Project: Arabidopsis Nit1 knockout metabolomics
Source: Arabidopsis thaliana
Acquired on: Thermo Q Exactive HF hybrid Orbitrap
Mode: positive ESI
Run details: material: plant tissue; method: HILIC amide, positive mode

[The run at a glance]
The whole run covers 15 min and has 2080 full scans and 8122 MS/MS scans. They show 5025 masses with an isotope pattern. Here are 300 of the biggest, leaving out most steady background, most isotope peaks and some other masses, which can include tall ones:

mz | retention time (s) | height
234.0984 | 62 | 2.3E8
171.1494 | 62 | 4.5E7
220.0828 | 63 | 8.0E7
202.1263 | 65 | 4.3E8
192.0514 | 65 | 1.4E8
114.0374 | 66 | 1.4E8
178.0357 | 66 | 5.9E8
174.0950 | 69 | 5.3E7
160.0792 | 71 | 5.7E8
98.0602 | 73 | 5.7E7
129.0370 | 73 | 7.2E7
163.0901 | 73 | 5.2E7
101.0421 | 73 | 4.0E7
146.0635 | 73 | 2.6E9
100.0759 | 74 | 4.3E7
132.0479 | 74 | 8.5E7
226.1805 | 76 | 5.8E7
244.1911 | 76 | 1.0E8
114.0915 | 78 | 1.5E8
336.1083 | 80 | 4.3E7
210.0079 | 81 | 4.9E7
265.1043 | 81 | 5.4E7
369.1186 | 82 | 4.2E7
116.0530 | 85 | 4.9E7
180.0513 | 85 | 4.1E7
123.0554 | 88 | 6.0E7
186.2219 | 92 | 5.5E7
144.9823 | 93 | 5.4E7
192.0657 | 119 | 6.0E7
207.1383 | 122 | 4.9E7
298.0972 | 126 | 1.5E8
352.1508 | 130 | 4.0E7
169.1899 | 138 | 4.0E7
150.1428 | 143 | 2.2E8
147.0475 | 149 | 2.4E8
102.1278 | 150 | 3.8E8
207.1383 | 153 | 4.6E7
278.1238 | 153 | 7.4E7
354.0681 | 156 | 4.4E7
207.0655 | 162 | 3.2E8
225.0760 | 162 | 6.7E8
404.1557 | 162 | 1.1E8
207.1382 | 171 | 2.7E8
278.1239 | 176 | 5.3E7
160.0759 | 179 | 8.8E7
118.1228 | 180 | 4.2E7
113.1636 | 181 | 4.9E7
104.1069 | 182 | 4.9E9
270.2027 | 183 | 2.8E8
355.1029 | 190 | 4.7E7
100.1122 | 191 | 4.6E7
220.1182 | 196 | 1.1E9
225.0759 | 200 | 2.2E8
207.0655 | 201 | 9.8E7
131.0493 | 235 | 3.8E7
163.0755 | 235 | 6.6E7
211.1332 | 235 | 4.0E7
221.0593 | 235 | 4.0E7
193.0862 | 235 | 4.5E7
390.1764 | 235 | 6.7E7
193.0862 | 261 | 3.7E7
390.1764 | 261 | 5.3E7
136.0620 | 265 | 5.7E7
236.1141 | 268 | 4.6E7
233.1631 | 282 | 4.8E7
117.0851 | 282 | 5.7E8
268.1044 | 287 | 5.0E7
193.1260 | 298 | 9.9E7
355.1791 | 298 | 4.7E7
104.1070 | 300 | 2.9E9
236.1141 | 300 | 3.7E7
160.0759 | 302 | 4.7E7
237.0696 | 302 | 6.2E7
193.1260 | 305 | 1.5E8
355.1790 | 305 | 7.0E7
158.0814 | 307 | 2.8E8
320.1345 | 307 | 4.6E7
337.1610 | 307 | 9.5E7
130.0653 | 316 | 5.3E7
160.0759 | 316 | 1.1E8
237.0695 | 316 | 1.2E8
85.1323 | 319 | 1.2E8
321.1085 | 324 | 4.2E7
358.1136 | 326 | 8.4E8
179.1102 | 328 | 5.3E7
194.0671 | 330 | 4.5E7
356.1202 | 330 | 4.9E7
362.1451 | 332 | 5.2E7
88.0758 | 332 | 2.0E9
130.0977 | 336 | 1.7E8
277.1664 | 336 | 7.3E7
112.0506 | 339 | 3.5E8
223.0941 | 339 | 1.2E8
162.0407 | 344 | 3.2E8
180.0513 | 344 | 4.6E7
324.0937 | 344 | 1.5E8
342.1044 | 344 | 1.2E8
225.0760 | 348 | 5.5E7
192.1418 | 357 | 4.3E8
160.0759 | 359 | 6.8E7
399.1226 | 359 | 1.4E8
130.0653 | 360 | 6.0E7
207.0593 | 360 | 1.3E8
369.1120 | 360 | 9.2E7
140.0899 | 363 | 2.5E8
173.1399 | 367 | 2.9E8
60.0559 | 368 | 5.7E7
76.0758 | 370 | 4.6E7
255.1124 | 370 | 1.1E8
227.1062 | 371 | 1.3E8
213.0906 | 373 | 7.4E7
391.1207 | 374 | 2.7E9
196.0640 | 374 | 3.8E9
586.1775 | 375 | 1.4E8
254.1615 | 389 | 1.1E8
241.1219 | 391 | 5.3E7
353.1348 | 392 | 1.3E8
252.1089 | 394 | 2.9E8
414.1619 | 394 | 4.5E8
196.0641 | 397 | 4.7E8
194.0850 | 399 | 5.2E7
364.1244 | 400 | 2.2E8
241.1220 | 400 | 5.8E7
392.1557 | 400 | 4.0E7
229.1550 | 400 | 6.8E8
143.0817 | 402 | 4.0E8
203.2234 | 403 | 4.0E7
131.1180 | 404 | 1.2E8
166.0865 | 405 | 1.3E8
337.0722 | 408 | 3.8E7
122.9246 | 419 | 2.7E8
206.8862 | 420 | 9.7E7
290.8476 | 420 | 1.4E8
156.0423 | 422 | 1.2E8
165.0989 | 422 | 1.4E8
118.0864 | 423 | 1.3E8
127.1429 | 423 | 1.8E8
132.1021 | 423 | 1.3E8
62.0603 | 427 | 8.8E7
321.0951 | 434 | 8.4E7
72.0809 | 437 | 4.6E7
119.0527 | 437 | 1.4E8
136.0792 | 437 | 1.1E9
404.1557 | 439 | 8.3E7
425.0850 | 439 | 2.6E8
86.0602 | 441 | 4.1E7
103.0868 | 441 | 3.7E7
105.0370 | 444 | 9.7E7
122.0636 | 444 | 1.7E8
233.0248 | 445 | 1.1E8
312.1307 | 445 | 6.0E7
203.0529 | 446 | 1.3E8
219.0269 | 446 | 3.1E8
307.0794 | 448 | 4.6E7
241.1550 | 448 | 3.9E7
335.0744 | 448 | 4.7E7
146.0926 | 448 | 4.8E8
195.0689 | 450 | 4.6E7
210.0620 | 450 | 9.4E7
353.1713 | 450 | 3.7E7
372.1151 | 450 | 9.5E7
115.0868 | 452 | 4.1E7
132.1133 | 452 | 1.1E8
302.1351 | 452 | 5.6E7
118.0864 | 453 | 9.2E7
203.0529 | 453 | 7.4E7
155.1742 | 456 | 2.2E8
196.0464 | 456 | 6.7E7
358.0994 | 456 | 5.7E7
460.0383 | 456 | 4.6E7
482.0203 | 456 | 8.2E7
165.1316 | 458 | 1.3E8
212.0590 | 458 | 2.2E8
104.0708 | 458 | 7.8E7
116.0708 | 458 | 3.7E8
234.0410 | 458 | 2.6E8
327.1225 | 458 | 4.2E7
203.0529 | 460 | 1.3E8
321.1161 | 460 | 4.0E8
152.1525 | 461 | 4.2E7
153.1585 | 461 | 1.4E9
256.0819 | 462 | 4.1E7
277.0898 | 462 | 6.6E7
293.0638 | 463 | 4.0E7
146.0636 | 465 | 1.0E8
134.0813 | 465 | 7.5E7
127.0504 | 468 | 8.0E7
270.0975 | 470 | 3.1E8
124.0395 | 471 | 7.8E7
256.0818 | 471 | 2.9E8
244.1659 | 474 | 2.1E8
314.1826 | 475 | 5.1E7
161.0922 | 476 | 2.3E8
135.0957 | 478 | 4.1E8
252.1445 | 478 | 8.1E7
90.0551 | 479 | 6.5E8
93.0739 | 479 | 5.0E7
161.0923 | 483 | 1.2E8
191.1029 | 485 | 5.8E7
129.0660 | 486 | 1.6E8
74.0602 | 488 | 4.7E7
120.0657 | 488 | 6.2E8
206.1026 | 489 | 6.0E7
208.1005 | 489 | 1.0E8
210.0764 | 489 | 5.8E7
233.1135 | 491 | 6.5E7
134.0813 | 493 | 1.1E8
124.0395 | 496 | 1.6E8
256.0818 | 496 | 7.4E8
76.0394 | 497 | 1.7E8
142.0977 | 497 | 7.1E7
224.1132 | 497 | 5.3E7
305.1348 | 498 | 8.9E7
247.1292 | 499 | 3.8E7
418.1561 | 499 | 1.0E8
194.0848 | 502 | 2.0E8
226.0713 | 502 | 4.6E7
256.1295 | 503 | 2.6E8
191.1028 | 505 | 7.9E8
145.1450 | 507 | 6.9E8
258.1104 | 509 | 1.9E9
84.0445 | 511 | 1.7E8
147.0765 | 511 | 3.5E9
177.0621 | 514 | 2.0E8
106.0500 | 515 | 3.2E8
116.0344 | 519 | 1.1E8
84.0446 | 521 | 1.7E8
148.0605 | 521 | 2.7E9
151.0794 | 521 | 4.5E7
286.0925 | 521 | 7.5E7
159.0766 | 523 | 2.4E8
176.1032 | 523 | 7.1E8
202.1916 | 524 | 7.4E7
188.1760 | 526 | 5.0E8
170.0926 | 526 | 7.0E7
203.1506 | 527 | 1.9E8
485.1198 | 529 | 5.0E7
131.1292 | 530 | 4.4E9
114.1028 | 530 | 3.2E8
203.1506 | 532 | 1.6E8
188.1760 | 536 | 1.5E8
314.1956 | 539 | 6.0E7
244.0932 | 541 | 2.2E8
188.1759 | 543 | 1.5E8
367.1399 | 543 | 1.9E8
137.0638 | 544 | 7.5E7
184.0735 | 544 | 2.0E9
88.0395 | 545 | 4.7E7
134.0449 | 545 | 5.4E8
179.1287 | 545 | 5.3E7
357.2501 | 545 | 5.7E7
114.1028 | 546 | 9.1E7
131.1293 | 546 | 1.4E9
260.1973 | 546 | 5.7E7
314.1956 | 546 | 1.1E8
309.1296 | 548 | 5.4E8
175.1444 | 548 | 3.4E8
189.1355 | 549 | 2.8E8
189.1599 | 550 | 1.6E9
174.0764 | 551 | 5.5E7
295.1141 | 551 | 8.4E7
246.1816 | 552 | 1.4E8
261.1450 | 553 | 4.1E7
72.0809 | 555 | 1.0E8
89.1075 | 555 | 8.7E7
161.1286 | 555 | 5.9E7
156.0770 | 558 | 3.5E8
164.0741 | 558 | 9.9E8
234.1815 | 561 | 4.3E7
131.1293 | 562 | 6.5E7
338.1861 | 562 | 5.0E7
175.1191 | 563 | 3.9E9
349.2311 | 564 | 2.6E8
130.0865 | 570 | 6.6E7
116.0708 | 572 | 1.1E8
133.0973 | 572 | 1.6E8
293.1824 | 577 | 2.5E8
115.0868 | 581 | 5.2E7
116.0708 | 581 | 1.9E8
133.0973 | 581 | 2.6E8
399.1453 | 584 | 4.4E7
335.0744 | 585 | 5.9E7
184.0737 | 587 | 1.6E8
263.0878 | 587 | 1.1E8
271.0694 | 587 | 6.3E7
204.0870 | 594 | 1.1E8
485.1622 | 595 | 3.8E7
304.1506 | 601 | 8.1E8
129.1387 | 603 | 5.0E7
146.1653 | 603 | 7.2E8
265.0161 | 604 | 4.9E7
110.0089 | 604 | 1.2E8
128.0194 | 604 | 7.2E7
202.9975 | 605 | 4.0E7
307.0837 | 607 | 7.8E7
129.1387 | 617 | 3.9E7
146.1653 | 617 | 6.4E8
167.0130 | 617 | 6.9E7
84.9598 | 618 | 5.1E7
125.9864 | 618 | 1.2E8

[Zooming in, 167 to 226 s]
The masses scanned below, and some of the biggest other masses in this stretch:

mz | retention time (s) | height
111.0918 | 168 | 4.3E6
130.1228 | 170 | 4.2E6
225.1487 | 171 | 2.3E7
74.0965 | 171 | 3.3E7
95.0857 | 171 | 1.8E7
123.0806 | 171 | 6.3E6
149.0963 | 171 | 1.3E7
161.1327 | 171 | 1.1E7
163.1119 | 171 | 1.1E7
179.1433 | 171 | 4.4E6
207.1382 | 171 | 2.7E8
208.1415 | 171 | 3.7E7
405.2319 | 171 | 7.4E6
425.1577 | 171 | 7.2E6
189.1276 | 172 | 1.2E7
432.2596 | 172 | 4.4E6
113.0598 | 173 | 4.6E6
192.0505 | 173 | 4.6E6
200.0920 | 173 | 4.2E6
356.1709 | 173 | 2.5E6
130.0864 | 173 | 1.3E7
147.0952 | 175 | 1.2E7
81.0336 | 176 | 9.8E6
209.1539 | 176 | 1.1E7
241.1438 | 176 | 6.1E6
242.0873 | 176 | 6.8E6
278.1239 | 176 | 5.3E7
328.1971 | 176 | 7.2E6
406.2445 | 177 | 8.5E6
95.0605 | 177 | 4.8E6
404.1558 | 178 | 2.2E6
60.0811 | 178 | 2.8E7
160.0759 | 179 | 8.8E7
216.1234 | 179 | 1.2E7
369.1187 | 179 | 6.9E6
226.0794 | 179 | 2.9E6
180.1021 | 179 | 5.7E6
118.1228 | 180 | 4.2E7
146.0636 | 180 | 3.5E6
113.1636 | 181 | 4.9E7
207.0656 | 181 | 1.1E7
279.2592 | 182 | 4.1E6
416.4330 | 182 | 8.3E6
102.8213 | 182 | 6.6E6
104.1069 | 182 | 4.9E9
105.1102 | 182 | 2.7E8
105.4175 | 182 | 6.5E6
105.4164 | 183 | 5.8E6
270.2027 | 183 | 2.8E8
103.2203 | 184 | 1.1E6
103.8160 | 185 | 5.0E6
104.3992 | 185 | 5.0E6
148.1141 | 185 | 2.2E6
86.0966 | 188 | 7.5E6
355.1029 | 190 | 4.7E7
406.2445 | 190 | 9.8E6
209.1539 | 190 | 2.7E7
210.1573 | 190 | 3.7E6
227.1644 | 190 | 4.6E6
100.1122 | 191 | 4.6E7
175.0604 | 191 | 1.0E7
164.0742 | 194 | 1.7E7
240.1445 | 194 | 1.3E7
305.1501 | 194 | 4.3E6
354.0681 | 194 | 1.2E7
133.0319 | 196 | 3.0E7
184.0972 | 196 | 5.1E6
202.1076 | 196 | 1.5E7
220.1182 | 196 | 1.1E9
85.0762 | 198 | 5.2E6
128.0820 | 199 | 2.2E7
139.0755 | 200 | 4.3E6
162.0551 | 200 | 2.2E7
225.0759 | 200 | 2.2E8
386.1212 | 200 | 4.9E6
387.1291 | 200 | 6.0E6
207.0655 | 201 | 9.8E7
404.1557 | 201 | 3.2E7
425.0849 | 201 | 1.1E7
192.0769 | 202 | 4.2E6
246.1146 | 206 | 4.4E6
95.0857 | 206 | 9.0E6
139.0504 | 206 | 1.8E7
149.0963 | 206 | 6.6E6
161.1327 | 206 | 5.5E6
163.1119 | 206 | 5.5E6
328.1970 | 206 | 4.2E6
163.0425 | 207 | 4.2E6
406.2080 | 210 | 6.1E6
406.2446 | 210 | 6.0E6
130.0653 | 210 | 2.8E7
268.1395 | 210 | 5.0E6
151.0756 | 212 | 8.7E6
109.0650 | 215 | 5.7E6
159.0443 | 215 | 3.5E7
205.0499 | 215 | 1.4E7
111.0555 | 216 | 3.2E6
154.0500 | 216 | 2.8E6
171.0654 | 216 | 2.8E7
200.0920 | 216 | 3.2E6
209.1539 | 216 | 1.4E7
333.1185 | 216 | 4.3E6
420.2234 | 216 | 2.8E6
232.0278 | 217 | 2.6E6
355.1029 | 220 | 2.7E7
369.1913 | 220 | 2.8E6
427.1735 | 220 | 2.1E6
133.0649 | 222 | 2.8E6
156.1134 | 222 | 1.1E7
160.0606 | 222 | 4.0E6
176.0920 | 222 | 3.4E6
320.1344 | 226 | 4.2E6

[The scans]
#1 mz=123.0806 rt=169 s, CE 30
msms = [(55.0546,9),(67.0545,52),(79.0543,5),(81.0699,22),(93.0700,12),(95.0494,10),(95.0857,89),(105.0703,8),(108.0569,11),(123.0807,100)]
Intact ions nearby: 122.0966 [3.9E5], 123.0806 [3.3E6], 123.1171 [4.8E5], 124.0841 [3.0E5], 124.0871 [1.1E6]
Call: Ion formula C8H11O+; adduct and structure open.
Peak formulas, by exact mass: m/z 55.0546 C4H7+ (loss of C4H4O) | m/z 67.0545 C5H7+ (loss of C3H4O) | m/z 79.0543 C6H7+ (loss of C2H4O) | m/z 81.0699 C6H9+ (loss of C2H2O) | m/z 93.0700 C7H9+ (loss of CH2O) | m/z 95.0494 C6H7O+ (loss of C2H4) | m/z 95.0857 C7H11+ (loss of CO) | m/z 105.0703 C8H9+ (loss of H2O) | m/z 108.0569 C7H8O+• | m/z 123.0807 C8H11O+ precursor

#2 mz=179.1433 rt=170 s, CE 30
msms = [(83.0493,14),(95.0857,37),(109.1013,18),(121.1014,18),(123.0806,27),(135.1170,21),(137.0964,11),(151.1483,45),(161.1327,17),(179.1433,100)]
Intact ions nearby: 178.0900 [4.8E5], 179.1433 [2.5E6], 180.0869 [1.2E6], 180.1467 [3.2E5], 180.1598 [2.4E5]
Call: Ion formula C12H19O+; adduct and structure open.
Peak formulas, by exact mass: m/z 83.0493 C5H7O+ (loss of C7H12) | m/z 95.0857 C7H11+ (loss of C5H8O) | m/z 109.1013 C8H13+ (loss of C4H6O) | m/z 121.1014 C9H13+ (loss of C3H6O) | m/z 123.0806 C8H11O+ (loss of C4H8) | m/z 135.1170 C10H15+ (loss of C2H4O) | m/z 137.0964 C9H13O+ (loss of C3H6) | m/z 151.1483 C11H19+ (loss of CO) | m/z 161.1327 C12H17+ (loss of H2O) | m/z 179.1433 C12H19O+ precursor

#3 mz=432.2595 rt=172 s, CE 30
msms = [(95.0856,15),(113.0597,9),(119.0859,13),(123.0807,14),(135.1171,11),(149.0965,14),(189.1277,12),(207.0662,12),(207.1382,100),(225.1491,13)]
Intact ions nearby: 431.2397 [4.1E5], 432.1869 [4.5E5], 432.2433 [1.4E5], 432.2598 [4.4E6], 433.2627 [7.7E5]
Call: Ion C21H38NO8+, likely [M+NH4]+ of C21H34O8; structure open.
Peak formulas, by exact mass: m/z 95.0856 C7H11+ | m/z 113.0597 C6H9O2+ | m/z 119.0859 C9H11+ | m/z 123.0807 C8H11O+ | m/z 135.1171 C10H15+ | m/z 149.0965 C10H13O+ | m/z 189.1277 C13H17O+ | m/z 207.0662 C11H11O4+ | m/z 207.1382 C13H19O2+ | m/z 225.1491 C13H21O3+

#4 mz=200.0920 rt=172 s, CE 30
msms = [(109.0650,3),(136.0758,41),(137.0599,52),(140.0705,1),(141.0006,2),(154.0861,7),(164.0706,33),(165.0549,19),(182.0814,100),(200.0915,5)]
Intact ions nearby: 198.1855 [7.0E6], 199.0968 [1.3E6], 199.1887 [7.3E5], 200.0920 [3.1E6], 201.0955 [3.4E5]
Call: Ion C9H14NO4+, likely [M+H]+ of C9H13NO4; structure open.
Peak formulas, by exact mass: m/z 136.0758 C8H10NO+ (loss of CH2O2 + H2O) | m/z 137.0599 C8H9O2+ (loss of CH5NO2) | m/z 154.0861 C8H12NO2+ (loss of CH2O2) | m/z 164.0706 C9H10NO2+ (loss of 2 H2O) | m/z 165.0549 C9H9O3+ (loss of H2O + NH3) | m/z 182.0814 C9H12NO3+ (loss of H2O) | m/z 200.0915 C9H14NO4+ precursor

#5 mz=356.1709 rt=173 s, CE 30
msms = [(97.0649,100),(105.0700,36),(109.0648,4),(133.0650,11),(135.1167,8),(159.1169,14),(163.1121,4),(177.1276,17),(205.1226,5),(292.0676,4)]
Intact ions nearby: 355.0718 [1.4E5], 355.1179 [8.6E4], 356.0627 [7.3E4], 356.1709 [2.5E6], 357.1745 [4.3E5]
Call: Tentative composition C17H26NO7+.
Peak formulas, by exact mass: m/z 97.0649 C6H9O+ | m/z 105.0700 C8H9+ | m/z 133.0650 C9H9O+ | m/z 135.1167 C10H15+ | m/z 159.1169 C12H15+ (loss of C5H11NO7) | m/z 163.1121 C11H15O+ (loss of C6H11NO6) | m/z 177.1276 C12H17O+ (loss of C5H9NO6) | m/z 205.1226 C13H17O2+ (loss of C4H9NO5)

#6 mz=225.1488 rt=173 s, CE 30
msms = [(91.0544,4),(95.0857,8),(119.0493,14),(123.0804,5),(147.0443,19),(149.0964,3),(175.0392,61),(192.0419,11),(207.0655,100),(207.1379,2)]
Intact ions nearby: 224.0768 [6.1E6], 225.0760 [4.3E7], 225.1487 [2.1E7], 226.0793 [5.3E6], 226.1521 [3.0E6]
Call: Ion formula C13H21O3+; adduct and structure open. This ion alone may not settle the call. Much of the strong signal is not assigned to this ion. The spectrum may be mixed.

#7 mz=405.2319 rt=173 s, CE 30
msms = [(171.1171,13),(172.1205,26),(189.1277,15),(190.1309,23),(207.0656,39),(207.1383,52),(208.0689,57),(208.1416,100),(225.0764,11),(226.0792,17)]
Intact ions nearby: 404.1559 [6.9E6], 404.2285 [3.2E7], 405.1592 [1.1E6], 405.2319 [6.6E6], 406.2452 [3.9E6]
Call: Ion formula C19H34NO8+; adduct and structure open. What was isolated is the M+1 isotope of that ion.

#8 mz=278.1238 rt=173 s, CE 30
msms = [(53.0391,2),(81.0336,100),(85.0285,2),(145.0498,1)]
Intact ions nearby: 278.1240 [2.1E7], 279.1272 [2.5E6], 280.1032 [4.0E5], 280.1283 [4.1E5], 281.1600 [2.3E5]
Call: Ion C11H20NO7+, likely [M+NH4]+ of C11H16O7; structure open. Class: Organooxygen compounds.
Ranked candidates for C11H16O7 [M+NH4]+: 0.19 2-(furan-2-ylmethoxy)-6-(hydroxymethyl)oxane-3,4,5-triol, OCC1OC(OCc2ccco2)C(O)C(O)C1O (in silico) | 0.06 beta-Furfuryl-beta-glucoside, OCC1OC(OCc2ccoc2)C(O)C(O)C1O | 0.75 none of these
Peak formulas, by exact mass: m/z 81.0336 C5H5O+ (loss of C6H15NO6)

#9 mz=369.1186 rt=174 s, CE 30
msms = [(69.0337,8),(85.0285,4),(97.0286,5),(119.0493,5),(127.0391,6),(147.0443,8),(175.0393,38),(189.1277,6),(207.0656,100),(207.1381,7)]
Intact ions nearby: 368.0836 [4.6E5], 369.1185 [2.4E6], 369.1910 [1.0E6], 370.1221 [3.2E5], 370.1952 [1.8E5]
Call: [M+H-H2O]+ of C17H22O10; a weak lead is Sinapoylhexoside, COc1cc(C=CC(=O)OC2OC(CO)C(O)C(O)C2O)cc(OC)c1O or something close to it.
Ranked candidates for C17H22O10 [M+H-H2O]+: 0.28 Sinapoylhexoside, COc1cc(C=CC(=O)OC2OC(CO)C(O)C(O)C2O)cc(OC)c1O | 0.07 COc1cc(C=CC(=O)OC(C=O)C(O)C(O)C(O)CO)cc(OC)c1O | 0.03 COc1cc(C=CC(=O)OC2C(O)OC(CO)C(O)C2O)cc(OC)c1O (in silico) | 0.62 none of these
Peak formulas, by exact mass: m/z 69.0337 C4H5O+ | m/z 85.0285 C4H5O2+ | m/z 97.0286 C5H5O2+ | m/z 119.0493 C8H7O+ | m/z 127.0391 C6H7O3+ | m/z 147.0443 C9H7O2+ | m/z 175.0393 C10H7O3+ (loss of C7H14O6) | m/z 189.1277 C13H17O+ (loss of C4H4O8) | m/z 207.0656 C11H11O4+ (loss of C6H10O5) | m/z 207.1381 C13H19O2+ (loss of C4H2O7)

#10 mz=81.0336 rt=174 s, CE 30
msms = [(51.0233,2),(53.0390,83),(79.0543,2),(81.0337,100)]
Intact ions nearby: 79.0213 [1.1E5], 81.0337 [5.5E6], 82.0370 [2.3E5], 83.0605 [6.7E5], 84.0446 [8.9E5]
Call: Appears at about the same time as scan 8, whose fragments include this mass, so it may be a piece formed before the scan. From this scan alone: Ion formula C5H5O+; adduct and structure open.
Peak formulas, by exact mass: m/z 53.0390 C4H5+ (loss of CO) | m/z 81.0337 C5H5O+ precursor

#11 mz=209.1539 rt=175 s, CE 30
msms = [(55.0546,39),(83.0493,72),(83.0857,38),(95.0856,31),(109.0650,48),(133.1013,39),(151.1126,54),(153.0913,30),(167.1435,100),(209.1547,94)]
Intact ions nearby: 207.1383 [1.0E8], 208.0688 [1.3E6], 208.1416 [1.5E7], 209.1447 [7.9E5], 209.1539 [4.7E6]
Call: Ion C13H21O2+, likely [M+H]+ of C13H20O2; structure open.
Ranked candidates for C13H20O2 [M+H]+: 0.08 3,5,5-trimethyl-4-(3-oxobutyl)cyclohex-2-en-1-one, CC(=O)CCC1C(C)=CC(=O)CC1(C)C | 0.03 CC(=O)C=CC12OC1(C)CCCC2(C)C | 0.89 none of these
Peak formulas, by exact mass: m/z 55.0546 C4H7+ (loss of C9H14O2) | m/z 83.0493 C5H7O+ (loss of C8H14O) | m/z 83.0857 C6H11+ (loss of C7H10O2) | m/z 95.0856 C7H11+ (loss of C6H10O2) | m/z 109.0650 C7H9O+ (loss of C6H12O) | m/z 133.1013 C10H13+ (loss of C3H8O2) | m/z 151.1126 C10H15O+ (loss of C3H6O) | m/z 153.0913 C9H13O2+ (loss of C4H8) | m/z 167.1435 C11H19O+ (loss of C2H2O) | m/z 209.1547 C13H21O2+ precursor

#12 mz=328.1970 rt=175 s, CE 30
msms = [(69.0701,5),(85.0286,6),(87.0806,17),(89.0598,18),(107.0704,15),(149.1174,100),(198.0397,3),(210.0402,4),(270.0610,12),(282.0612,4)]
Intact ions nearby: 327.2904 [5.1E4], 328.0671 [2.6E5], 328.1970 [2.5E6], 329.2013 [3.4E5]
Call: Ion C13H30NO8+, likely [M+NH4]+ of C13H26O8; structure open. Class: Organooxygen compounds.
Ranked candidates for C13H26O8 [M+NH4]+: 0.11 CCCOCCOCCOC1OC(CO)C(O)C(O)C1O (in silico) | 0.89 none of these
Peak formulas, by exact mass: m/z 69.0701 C5H9+ | m/z 85.0286 C4H5O2+ | m/z 87.0806 C5H11O+ | m/z 89.0598 C4H9O2+ | m/z 107.0704 C4H11O3+ | m/z 149.1174 C7H17O3+ (loss of C6H13NO5)

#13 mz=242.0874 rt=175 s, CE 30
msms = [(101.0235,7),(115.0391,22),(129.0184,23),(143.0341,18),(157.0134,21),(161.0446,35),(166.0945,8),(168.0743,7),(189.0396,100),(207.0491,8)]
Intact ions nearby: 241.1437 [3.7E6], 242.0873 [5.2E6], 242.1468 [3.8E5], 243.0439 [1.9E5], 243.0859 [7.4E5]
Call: Ion C7H16NO8+, likely [M+NH4]+ of C7H12O8; structure open.
Ranked candidates for C7H12O8 [M+NH4]+: 0.07 2,3,5-trihydroxy-4-methoxyhexanedioic acid, COC(C(O)C(=O)O)C(O)C(O)C(=O)O | 0.04 3,4,5,6-tetrahydroxy-4-methoxyoxane-2-carboxylic acid, COC1(O)C(O)C(O)OC(C(=O)O)C1O | 0.04 3,4,5,6-tetrahydroxy-3-methoxyoxane-2-carboxylic acid, COC1(O)C(C(=O)O)OC(O)C(O)C1O | 0.03 2,3,4-trihydroxy-5-methoxyhexanedioic acid, COC(C(=O)O)C(O)C(O)C(O)C(=O)O (in silico) | 0.82 none of these
Peak formulas, by exact mass: m/z 101.0235 C4H5O3+ | m/z 115.0391 C5H7O3+ | m/z 129.0184 C5H5O4+ | m/z 143.0341 C6H7O4+ | m/z 157.0134 C6H5O5+ | m/z 161.0446 C6H9O5+ | m/z 189.0396 C7H9O6+ (loss of 2 H2O + NH3)

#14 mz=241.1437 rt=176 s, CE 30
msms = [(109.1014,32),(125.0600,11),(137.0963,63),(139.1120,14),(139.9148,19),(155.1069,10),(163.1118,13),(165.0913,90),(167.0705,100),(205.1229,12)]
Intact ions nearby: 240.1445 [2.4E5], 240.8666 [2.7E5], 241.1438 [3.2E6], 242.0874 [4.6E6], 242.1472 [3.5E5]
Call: Ion C13H21O4+, likely [M+H]+ of C13H20O4; structure open.
Peak formulas, by exact mass: m/z 109.1014 C8H13+ (loss of C5H8O4) | m/z 125.0600 C7H9O2+ (loss of C6H12O2) | m/z 137.0963 C9H13O+ (loss of C4H8O3) | m/z 139.1120 C9H15O+ (loss of C4H6O3) | m/z 155.1069 C9H15O2+ (loss of C4H6O2) | m/z 163.1118 C11H15O+ (loss of C2H6O3) | m/z 165.0913 C10H13O2+ (loss of C3H8O2) | m/z 167.0705 C9H11O3+ (loss of C4H10O) | m/z 205.1229 C13H17O2+ (loss of 2 H2O)

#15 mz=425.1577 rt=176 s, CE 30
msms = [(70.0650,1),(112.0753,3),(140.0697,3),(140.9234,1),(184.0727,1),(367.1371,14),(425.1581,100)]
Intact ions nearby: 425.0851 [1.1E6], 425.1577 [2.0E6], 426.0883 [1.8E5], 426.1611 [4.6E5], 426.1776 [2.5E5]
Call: Ion formula C22H26NaO7+; adduct and structure open. This scan alone may not settle the call.

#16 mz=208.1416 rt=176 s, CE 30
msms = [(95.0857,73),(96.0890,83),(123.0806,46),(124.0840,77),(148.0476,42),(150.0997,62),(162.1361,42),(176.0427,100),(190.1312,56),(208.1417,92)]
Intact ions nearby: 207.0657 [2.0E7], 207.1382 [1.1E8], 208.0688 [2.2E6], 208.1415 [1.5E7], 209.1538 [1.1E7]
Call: Ion formula C13H19O2+; adduct and structure open. What was isolated is the M+1 isotope of that ion.

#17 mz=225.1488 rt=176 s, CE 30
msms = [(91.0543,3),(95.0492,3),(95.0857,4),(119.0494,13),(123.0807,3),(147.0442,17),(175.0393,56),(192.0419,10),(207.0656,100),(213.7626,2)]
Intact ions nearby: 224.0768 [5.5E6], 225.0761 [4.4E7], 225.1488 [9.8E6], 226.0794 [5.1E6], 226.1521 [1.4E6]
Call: Ion formula C13H21O3+; adduct and structure open. This ion alone may not settle the call. Much of the strong signal is not assigned to this ion. The spectrum may be mixed.

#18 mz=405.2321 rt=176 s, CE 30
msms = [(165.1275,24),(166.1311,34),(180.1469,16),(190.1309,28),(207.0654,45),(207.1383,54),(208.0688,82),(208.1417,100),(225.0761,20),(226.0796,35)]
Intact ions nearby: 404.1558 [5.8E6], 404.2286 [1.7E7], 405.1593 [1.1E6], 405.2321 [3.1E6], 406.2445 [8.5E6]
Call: Ion formula C19H34NO8+; adduct and structure open. What was isolated is the M+1 isotope of that ion.

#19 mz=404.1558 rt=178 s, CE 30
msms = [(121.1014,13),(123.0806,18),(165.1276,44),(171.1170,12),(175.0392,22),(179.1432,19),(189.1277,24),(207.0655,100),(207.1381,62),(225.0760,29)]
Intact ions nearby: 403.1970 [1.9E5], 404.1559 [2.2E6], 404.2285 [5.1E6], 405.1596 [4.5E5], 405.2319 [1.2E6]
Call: [M+NH4]+ of C17H22O10; a weak lead is Sinapic acid O-glucoside, COc1cc(C=CC(=O)O)cc(OC)c1OC1OC(CO)C(O)C(O)C1O or something close to it. The spectrum may be mixed.
Ranked candidates for C17H22O10 [M+NH4]+: 0.38 Sinapic acid O-glucoside, COc1cc(C=CC(=O)O)cc(OC)c1OC1OC(CO)C(O)C(O)C1O | 0.17 Sinapoylhexoside, COc1cc(C=CC(=O)OC2OC(CO)C(O)C(O)C2O)cc(OC)c1O | 0.45 none of these
Peak formulas, by exact mass: m/z 121.1014 C9H13+ | m/z 123.0806 C8H11O+ | m/z 165.1276 C11H17O+ | m/z 171.1170 C13H15+ | m/z 175.0392 C10H7O3+ | m/z 179.1432 C12H19O+ | m/z 189.1277 C13H17O+ | m/z 207.0655 C11H11O4+ (loss of C6H15NO6) | m/z 207.1381 C13H19O2+ (loss of C4H7NO8) | m/z 225.0760 C11H13O5+ (loss of C6H13NO5)

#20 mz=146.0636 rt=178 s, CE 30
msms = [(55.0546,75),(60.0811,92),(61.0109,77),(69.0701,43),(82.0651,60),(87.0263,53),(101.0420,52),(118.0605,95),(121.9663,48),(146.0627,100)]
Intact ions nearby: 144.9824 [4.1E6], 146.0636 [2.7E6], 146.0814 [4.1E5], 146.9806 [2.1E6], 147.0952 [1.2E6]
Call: Ion formula C6H12NOS+; adduct and structure open.
Peak formulas, by exact mass: m/z 55.0546 C4H7+ (loss of C2H5NOS) | m/z 60.0811 C3H10N+ (loss of C3H2OS) | m/z 61.0109 C2H5S+ (loss of C4H7NO) | m/z 69.0701 C5H9+ (loss of CH3NOS) | m/z 82.0651 C5H8N+ (loss of CH4OS) | m/z 87.0263 C4H7S+ (loss of C2H5NO) | m/z 101.0420 C5H9S+ (loss of CH3NO) | m/z 146.0627 C6H12NOS+ precursor

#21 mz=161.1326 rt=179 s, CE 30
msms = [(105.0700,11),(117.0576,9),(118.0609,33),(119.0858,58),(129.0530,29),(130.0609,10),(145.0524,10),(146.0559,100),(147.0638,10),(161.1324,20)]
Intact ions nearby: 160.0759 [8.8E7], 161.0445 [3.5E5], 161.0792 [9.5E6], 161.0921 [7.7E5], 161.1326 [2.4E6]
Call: Tentative composition C12H17+. The spectrum may be mixed.

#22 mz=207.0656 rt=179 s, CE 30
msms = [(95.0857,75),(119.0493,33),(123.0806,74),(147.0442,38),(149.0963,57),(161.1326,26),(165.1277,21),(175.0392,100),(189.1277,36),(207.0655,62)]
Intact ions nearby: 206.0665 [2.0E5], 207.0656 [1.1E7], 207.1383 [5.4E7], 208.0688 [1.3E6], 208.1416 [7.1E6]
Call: [M+H-H2O]+ of C11H12O5; probably Sinapic acid, COc1cc(C=CC(=O)O)cc(OC)c1O or a near isomer. The spectrum may be mixed.
Ranked candidates for C11H12O5 [M+H-H2O]+: 0.28 Sinapic acid, COc1cc(C=CC(=O)O)cc(OC)c1O | 0.04 3-(4-hydroxy-2,5-dimethoxyphenyl)prop-2-enoic acid, COc1cc(C=CC(=O)O)c(OC)cc1O | 0.68 none of these
Peak formulas, by exact mass: m/z 119.0493 C8H7O+ (loss of C3H4O3) | m/z 123.0806 C8H11O+ (loss of C3O3) | m/z 147.0442 C9H7O2+ (loss of C2H4O2) | m/z 175.0392 C10H7O3+ (loss of CH4O) | m/z 207.0655 C11H11O4+ precursor

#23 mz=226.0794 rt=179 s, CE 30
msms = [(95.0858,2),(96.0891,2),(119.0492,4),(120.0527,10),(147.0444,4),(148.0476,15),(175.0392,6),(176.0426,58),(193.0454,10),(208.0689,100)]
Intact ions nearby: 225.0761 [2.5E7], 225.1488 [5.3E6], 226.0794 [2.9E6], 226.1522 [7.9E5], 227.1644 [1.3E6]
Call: Ion formula C11H13O5+; adduct and structure open. What was isolated is the M+1 isotope of that ion.

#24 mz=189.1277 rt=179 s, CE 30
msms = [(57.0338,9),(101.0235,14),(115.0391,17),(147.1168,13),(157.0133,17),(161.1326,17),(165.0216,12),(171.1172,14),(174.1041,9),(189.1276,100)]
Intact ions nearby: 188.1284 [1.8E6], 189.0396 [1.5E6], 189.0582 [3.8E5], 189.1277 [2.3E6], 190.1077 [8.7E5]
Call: Ion formula C13H17O+; adduct and structure open.
Peak formulas, by exact mass: m/z 57.0338 C3H5O+ (loss of C10H12) | m/z 147.1168 C11H15+ (loss of C2H2O) | m/z 161.1326 C12H17+ (loss of CO) | m/z 171.1172 C13H15+ (loss of H2O) | m/z 174.1041 C12H14O+• | m/z 189.1276 C13H17O+ precursor

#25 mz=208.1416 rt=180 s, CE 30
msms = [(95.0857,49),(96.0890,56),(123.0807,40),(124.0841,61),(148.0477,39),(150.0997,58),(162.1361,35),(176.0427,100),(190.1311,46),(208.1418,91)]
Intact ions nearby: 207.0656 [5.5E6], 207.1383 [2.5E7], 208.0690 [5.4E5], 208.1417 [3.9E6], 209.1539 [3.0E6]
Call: Ion formula C13H19O2+; adduct and structure open. What was isolated is the M+1 isotope of that ion.

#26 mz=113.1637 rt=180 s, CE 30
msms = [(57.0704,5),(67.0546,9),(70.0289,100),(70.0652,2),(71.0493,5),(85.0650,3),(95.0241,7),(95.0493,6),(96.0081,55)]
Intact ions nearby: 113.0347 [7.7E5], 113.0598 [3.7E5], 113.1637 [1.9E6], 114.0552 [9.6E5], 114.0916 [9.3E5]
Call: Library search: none. Formula: undetermined.

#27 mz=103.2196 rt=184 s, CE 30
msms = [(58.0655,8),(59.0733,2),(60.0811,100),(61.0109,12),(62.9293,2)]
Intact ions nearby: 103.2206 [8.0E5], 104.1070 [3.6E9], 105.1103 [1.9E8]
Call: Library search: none. Formula: undetermined. The spectrum may be mixed.

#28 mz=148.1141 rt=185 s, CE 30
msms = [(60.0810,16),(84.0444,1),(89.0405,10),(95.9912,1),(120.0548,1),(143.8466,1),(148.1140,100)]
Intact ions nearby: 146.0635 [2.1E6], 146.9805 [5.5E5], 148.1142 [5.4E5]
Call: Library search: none. Formula: undetermined. Losses from the precursor: C3H9N to 89.0405. Small ions: 60.0810 C3H10N+.

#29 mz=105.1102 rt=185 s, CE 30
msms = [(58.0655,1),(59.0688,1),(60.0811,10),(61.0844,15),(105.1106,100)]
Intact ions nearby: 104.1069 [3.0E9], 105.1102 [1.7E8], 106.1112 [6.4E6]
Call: Ion formula C5H14NO+; adduct and structure open. What was isolated is the M+1 isotope of that ion.

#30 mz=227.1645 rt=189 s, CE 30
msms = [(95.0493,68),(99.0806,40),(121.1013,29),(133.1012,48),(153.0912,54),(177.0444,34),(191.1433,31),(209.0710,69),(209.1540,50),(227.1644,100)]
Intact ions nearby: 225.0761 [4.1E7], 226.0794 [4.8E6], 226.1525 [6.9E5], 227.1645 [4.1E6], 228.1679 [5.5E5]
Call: Ion C13H23O3+, likely [M+H]+ of C13H22O3; structure open.
Peak formulas, by exact mass: m/z 95.0493 C6H7O+ (loss of C7H16O2) | m/z 99.0806 C6H11O+ (loss of C7H12O2) | m/z 121.1013 C9H13+ (loss of C4H10O3) | m/z 133.1012 C10H13+ | m/z 153.0912 C9H13O2+ (loss of C4H10O) | m/z 191.1433 C13H19O+ (loss of 2 H2O) | m/z 209.1540 C13H21O2+ (loss of H2O) | m/z 227.1644 C13H23O3+ precursor

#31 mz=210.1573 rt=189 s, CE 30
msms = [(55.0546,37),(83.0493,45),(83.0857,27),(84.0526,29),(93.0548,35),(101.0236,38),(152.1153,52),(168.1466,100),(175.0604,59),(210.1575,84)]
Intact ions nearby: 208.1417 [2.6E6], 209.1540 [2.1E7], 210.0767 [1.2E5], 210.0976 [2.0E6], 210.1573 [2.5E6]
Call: Ion formula C13H21O2+; adduct and structure open. What was isolated is the M+1 isotope of that ion.

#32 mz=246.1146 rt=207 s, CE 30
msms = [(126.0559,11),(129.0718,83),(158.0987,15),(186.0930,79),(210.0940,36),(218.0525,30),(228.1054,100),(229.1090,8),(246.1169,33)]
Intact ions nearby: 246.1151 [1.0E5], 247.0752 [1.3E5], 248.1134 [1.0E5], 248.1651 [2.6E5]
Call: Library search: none. Formula: undetermined. Losses from the precursor: 2 H2O to 210.0940, C2H4O2 to 186.0930.

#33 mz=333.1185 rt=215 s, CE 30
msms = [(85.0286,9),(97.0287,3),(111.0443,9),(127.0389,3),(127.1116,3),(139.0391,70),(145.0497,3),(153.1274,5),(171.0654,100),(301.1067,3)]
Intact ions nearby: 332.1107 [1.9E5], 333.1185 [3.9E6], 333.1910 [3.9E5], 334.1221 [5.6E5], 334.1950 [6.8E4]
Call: Ion C14H21O9+, likely [M+H]+ of C14H20O9; structure open.
Ranked candidates for C14H20O9 [M+H]+: 0.23 Koaburaside, COc1cc(OC2OC(CO)C(O)C(O)C2O)cc(OC)c1O | 0.07 Leonuriside A, COc1cc(O)cc(OC)c1OC1OC(CO)C(O)C(O)C1O | 0.03 COc1ccc(O)c(OC2OC(CO)C(O)C(O)C2O)c1OC | 0.03 COc1cc(OC2OC(CO)C(O)C(O)C2O)cc(O)c1OC | 0.64 none of these
Peak formulas, by exact mass: m/z 85.0286 C4H5O2+ | m/z 111.0443 C6H7O2+ | m/z 139.0391 C7H7O3+ (loss of C7H14O6) | m/z 153.1274 C10H17O+ (loss of C4H4O8) | m/z 171.0654 C8H11O4+ (loss of C6H10O5)

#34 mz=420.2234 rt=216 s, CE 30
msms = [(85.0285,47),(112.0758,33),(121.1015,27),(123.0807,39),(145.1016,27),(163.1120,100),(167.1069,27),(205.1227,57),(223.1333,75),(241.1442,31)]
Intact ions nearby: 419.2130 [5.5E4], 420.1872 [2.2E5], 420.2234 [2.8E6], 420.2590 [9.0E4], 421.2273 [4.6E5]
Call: Ion formula C19H34NO9+; adduct and structure open.
Peak formulas, by exact mass: m/z 85.0285 C4H5O2+ | m/z 121.1015 C9H13+ | m/z 123.0807 C8H11O+ | m/z 145.1016 C11H13+ | m/z 163.1120 C11H15O+ | m/z 167.1069 C10H15O2+ | m/z 205.1227 C13H17O2+ | m/z 223.1333 C13H19O3+ (loss of C6H15NO6) | m/z 241.1442 C13H21O4+ (loss of C6H13NO5)

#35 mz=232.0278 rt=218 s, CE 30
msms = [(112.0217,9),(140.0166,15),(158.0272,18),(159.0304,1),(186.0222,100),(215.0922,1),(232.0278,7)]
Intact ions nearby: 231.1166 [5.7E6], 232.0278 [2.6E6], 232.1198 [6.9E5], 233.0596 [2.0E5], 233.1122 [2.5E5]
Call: Ion C8H10NO5S+, likely [M+H]+ of C8H9NO5S; structure open. Class: Carboxylic acids and derivatives.
Ranked candidates for C8H9NO5S [M+H]+: 0.38 O=C(O)C1CSC2(C(=O)O)CCC(=O)N12 | 0.62 none of these
Peak formulas, by exact mass: m/z 112.0217 C5H6NS+ (loss of C3H4O5) | m/z 140.0166 C6H6NOS+ (loss of C2H4O4) | m/z 158.0272 C6H8NO2S+ (loss of C2H2O3) | m/z 186.0222 C7H8NO3S+ (loss of CH2O2) | m/z 232.0278 C8H10NO5S+ precursor

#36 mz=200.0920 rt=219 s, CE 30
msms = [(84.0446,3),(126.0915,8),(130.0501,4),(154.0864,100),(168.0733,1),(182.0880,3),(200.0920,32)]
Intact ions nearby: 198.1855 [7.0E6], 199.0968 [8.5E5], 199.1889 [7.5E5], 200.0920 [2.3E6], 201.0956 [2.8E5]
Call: Ion formula C9H14NO4+; adduct and structure open. Class: Carboxylic acids and derivatives.
Peak formulas, by exact mass: m/z 126.0915 C7H12NO+ (loss of C2H2O3) | m/z 154.0864 C8H12NO2+ (loss of CH2O2) | m/z 200.0920 C9H14NO4+ precursor

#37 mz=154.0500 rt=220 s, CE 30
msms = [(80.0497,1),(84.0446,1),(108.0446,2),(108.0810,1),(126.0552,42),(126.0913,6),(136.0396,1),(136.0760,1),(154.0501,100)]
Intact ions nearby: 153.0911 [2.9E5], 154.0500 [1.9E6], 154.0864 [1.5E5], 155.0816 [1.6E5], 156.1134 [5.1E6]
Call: Ion C7H8NO3+, likely [M+H]+ of C7H7NO3; structure open. Class: Pyridines and derivatives.
Peak formulas, by exact mass: m/z 108.0446 C6H6NO+ (loss of CH2O2) | m/z 126.0552 C6H8NO2+ (loss of CO) | m/z 154.0501 C7H8NO3+ precursor

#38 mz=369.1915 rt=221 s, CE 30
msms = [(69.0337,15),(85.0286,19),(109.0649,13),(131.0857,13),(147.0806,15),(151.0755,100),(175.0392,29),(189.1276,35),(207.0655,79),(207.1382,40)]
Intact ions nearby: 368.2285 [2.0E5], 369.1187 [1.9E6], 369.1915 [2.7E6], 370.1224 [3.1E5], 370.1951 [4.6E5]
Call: Ion formula C19H29O7+; adduct and structure open.
Peak formulas, by exact mass: m/z 69.0337 C4H5O+ | m/z 85.0286 C4H5O2+ | m/z 109.0649 C7H9O+ | m/z 131.0857 C10H11+ | m/z 147.0806 C10H11O+ | m/z 151.0755 C9H11O2+ | m/z 175.0392 C10H7O3+ | m/z 189.1276 C13H17O+ (loss of C6H12O6) | m/z 207.0655 C11H11O4+ (loss of C8H18O3) | m/z 207.1382 C13H19O2+ (loss of C6H10O5)

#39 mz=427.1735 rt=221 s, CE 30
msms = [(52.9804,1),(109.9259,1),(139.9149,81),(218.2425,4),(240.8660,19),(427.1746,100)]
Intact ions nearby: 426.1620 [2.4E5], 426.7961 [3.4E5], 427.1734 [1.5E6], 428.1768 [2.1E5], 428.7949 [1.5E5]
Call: Tentative composition C19H32KO8+. This ion alone may not settle the call.

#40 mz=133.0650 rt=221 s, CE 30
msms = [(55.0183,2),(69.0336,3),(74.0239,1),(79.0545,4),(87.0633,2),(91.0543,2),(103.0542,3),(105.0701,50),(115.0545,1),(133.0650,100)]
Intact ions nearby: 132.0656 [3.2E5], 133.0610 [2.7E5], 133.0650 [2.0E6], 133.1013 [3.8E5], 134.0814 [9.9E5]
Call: Ion formula C9H9O+; adduct and structure open.
Peak formulas, by exact mass: m/z 69.0336 C4H5O+ (loss of C5H4) | m/z 79.0545 C6H7+ (loss of C3H2O) | m/z 103.0542 C8H7+ (loss of CH2O) | m/z 105.0701 C8H9+ (loss of CO) | m/z 133.0650 C9H9O+ precursor

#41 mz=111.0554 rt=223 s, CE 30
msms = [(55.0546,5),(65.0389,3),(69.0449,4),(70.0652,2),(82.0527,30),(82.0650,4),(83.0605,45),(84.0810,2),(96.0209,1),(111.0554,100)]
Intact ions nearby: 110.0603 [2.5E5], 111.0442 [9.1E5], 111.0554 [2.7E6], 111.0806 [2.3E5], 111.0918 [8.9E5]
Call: Likely Imidazole-4-acetaldehyde, O=CCc1c[nH]cn1 (C5H6N2O, [M+H]+). Class: Azoles.
Ranked candidates for C5H6N2O [M+H]+: 0.73 Imidazole-4-acetaldehyde, O=CCc1c[nH]cn1 | 0.27 none of these
Peak formulas, by exact mass: m/z 55.0546 C4H7+ (loss of CN2O) | m/z 69.0449 C3H5N2+ (loss of C2H2O) | m/z 83.0605 C4H7N2+ (loss of CO) | m/z 111.0554 C5H7N2O+ precursor

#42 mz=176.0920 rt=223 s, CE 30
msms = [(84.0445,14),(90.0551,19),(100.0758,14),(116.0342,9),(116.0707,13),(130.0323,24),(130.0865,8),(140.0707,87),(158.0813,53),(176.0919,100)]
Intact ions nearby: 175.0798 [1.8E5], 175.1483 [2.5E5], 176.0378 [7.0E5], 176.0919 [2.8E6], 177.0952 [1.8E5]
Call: Ion C7H14NO4+, likely [M+H]+ of C7H13NO4; structure open.
Peak formulas, by exact mass: m/z 84.0445 C4H6NO+ (loss of C3H8O3) | m/z 90.0551 C3H8NO2+ (loss of C4H6O2) | m/z 100.0758 C5H10NO+ (loss of C2H4O3) | m/z 116.0342 C4H6NO3+ (loss of C3H8O) | m/z 116.0707 C5H10NO2+ (loss of C2H4O2) | m/z 130.0865 C6H12NO2+ (loss of CH2O2) | m/z 140.0707 C7H10NO2+ (loss of 2 H2O) | m/z 158.0813 C7H12NO3+ (loss of H2O) | m/z 176.0919 C7H14NO4+ precursor

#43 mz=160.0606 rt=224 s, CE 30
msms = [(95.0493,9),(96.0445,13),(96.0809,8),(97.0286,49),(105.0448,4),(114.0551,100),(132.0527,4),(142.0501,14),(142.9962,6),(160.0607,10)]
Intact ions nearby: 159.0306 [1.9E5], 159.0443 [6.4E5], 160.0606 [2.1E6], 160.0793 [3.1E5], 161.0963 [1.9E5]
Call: Ion C6H10NO4+, likely [M+H]+ of C6H9NO4; structure open.
Peak formulas, by exact mass: m/z 96.0445 C5H6NO+ (loss of CH2O2 + H2O) | m/z 97.0286 C5H5O2+ (loss of CH5NO2) | m/z 114.0551 C5H8NO2+ (loss of CH2O2) | m/z 142.0501 C6H8NO3+ (loss of H2O) | m/z 160.0607 C6H10NO4+ precursor

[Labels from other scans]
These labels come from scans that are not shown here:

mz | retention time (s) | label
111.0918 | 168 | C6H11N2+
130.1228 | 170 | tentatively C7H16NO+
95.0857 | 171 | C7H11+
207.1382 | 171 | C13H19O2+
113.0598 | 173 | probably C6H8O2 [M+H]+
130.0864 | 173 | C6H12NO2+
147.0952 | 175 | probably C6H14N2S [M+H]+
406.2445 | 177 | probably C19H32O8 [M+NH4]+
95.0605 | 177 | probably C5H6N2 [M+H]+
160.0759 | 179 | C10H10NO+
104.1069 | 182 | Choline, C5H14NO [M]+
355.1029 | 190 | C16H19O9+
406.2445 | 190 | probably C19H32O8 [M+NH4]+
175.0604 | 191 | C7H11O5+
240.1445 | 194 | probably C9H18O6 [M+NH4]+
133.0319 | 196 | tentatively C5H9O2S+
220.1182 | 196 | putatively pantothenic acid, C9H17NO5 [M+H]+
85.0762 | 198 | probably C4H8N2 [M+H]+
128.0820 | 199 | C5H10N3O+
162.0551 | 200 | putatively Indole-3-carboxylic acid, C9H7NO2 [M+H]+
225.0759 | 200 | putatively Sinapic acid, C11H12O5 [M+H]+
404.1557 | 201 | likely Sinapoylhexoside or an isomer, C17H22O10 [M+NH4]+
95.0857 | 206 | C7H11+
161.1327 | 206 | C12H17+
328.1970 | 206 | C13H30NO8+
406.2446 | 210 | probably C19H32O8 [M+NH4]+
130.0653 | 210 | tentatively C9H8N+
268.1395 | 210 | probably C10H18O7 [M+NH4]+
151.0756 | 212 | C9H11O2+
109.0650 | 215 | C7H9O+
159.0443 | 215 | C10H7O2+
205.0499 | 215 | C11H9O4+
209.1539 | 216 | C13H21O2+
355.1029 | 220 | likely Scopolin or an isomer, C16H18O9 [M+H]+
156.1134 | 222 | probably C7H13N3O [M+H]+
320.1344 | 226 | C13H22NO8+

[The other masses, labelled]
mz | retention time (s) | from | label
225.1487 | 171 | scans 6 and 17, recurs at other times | probably C13H21O3+ (the spectrum may be mixed) (perhaps background, or a peak's tail)
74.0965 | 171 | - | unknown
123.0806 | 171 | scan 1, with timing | C8H11O+, probably an in-source fragment of the molecule that gives 432.2596 (C21H34O8)
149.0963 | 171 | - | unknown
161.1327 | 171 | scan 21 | tentatively C12H17+ (the spectrum may be mixed)
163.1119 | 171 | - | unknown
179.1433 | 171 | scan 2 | C12H19O+
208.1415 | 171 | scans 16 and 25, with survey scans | probably an isotope peak of 207.1382
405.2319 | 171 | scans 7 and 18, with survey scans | probably an isotope peak of 404.2285
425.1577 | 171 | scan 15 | probably C22H26NaO7+
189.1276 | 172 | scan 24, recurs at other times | C13H17O+ (perhaps background, or a peak's tail)
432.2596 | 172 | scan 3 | probably C21H34O8 [M+NH4]+
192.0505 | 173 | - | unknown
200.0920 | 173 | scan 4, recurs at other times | probably C9H13NO4 [M+H]+ (perhaps background, or a peak's tail)
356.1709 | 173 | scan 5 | tentatively C17H26NO7+
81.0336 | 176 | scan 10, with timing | C5H5O+, probably an in-source fragment of the molecule that gives 278.1239 (C11H16O7)
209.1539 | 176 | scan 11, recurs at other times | probably C13H20O2 [M+H]+ (perhaps background, or a peak's tail)
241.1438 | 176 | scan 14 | probably C13H20O4 [M+H]+
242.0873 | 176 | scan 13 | probably C7H12O8 [M+NH4]+
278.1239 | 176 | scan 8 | probably C11H16O7 [M+NH4]+
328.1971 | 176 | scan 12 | probably C13H26O8 [M+NH4]+
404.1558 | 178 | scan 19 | tentatively Sinapic acid O-glucoside or an isomer, C17H22O10 [M+NH4]+ (the spectrum may be mixed)
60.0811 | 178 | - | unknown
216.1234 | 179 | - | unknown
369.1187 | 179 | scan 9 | tentatively Sinapoylhexoside or an isomer, C17H22O10 [M+H-H2O]+
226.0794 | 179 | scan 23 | perhaps an isotope peak of C11H13O5+
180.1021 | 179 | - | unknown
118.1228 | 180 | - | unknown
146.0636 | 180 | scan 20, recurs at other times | C6H12NOS+ (perhaps background, or a peak's tail)
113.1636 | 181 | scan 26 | unknown
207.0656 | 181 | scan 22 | likely Sinapic acid or an isomer, C11H12O5 [M+H-H2O]+ (the spectrum may be mixed)
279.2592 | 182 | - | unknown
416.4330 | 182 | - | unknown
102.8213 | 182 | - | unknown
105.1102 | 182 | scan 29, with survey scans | probably an isotope peak of 104.1069
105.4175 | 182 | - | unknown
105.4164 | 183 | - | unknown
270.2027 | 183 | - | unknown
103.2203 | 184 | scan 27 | unknown
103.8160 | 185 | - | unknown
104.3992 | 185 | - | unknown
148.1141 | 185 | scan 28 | unknown
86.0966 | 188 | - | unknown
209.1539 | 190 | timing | probably [M+H-H2O]+ of the molecule that gives 227.1644 (C13H22O3)
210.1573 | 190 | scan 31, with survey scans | probably an isotope peak of 209.1539
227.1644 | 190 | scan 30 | probably C13H22O3 [M+H]+
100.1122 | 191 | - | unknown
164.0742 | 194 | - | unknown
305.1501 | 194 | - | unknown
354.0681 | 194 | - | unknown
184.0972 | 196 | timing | probably [M+H-2H2O]+ of the molecule that gives 220.1182 (putatively pantothenic acid)
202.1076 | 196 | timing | probably [M+H-H2O]+ of the molecule that gives 220.1182 (putatively pantothenic acid)
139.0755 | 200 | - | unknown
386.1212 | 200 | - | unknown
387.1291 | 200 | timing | probably [M+H]+ of the molecule that gives 404.1557 (likely Sinapoylhexoside or an isomer)
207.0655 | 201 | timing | probably [M+H-H2O]+ of the molecule that gives 225.0759 (putatively Sinapic acid)
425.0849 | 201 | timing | probably [M+K]+ of the molecule that gives 404.1557 (likely Sinapoylhexoside or an isomer)
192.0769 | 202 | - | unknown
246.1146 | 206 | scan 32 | unknown
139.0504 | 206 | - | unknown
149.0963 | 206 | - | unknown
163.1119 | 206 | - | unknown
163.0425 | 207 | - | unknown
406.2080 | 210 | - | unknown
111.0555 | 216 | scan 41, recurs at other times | likely Imidazole-4-acetaldehyde, C5H6N2O [M+H]+ (perhaps background, or a peak's tail)
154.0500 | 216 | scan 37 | probably C7H7NO3 [M+H]+
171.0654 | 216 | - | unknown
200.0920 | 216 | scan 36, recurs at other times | C9H14NO4+ (perhaps background, or a peak's tail)
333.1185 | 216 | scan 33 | probably C14H20O9 [M+H]+
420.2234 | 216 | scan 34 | C19H34NO9+
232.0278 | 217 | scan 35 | probably C8H9NO5S [M+H]+
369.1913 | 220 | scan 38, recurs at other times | C19H29O7+ (perhaps background, or a peak's tail)
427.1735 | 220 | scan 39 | tentatively C19H32KO8+
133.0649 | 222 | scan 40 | C9H9O+
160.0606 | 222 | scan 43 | probably C6H9NO4 [M+H]+
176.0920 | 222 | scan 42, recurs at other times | probably C7H13NO4 [M+H]+ (perhaps background, or a peak's tail)

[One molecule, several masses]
- At 172 s, 2 masses probably come from one molecule, C21H34O8: 432.2596 [M+NH4]+ and 123.0806 fragment.
- At 176 s, 2 masses probably come from one molecule, C11H16O7: 278.1239 [M+NH4]+ and 81.0336 fragment.
- At 190 s, 2 masses probably come from one molecule, C13H22O3: 227.1644 [M+H]+ and 209.1539 [M+H-H2O]+.
- At 196 s, 3 masses probably come from one molecule, putatively pantothenic acid (C9H17NO5): 220.1182 [M+H]+, 202.1076 [M+H-H2O]+ and 184.0972 [M+H-2H2O]+.
- At 200 s, 2 masses probably come from one molecule, putatively Sinapic acid (C11H12O5): 225.0759 [M+H]+ and 207.0655 [M+H-H2O]+.
- At 201 s, 3 masses probably come from one molecule, likely Sinapoylhexoside or an isomer (C17H22O10): 404.1557 [M+NH4]+, 387.1291 [M+H]+ and 425.0849 [M+K]+.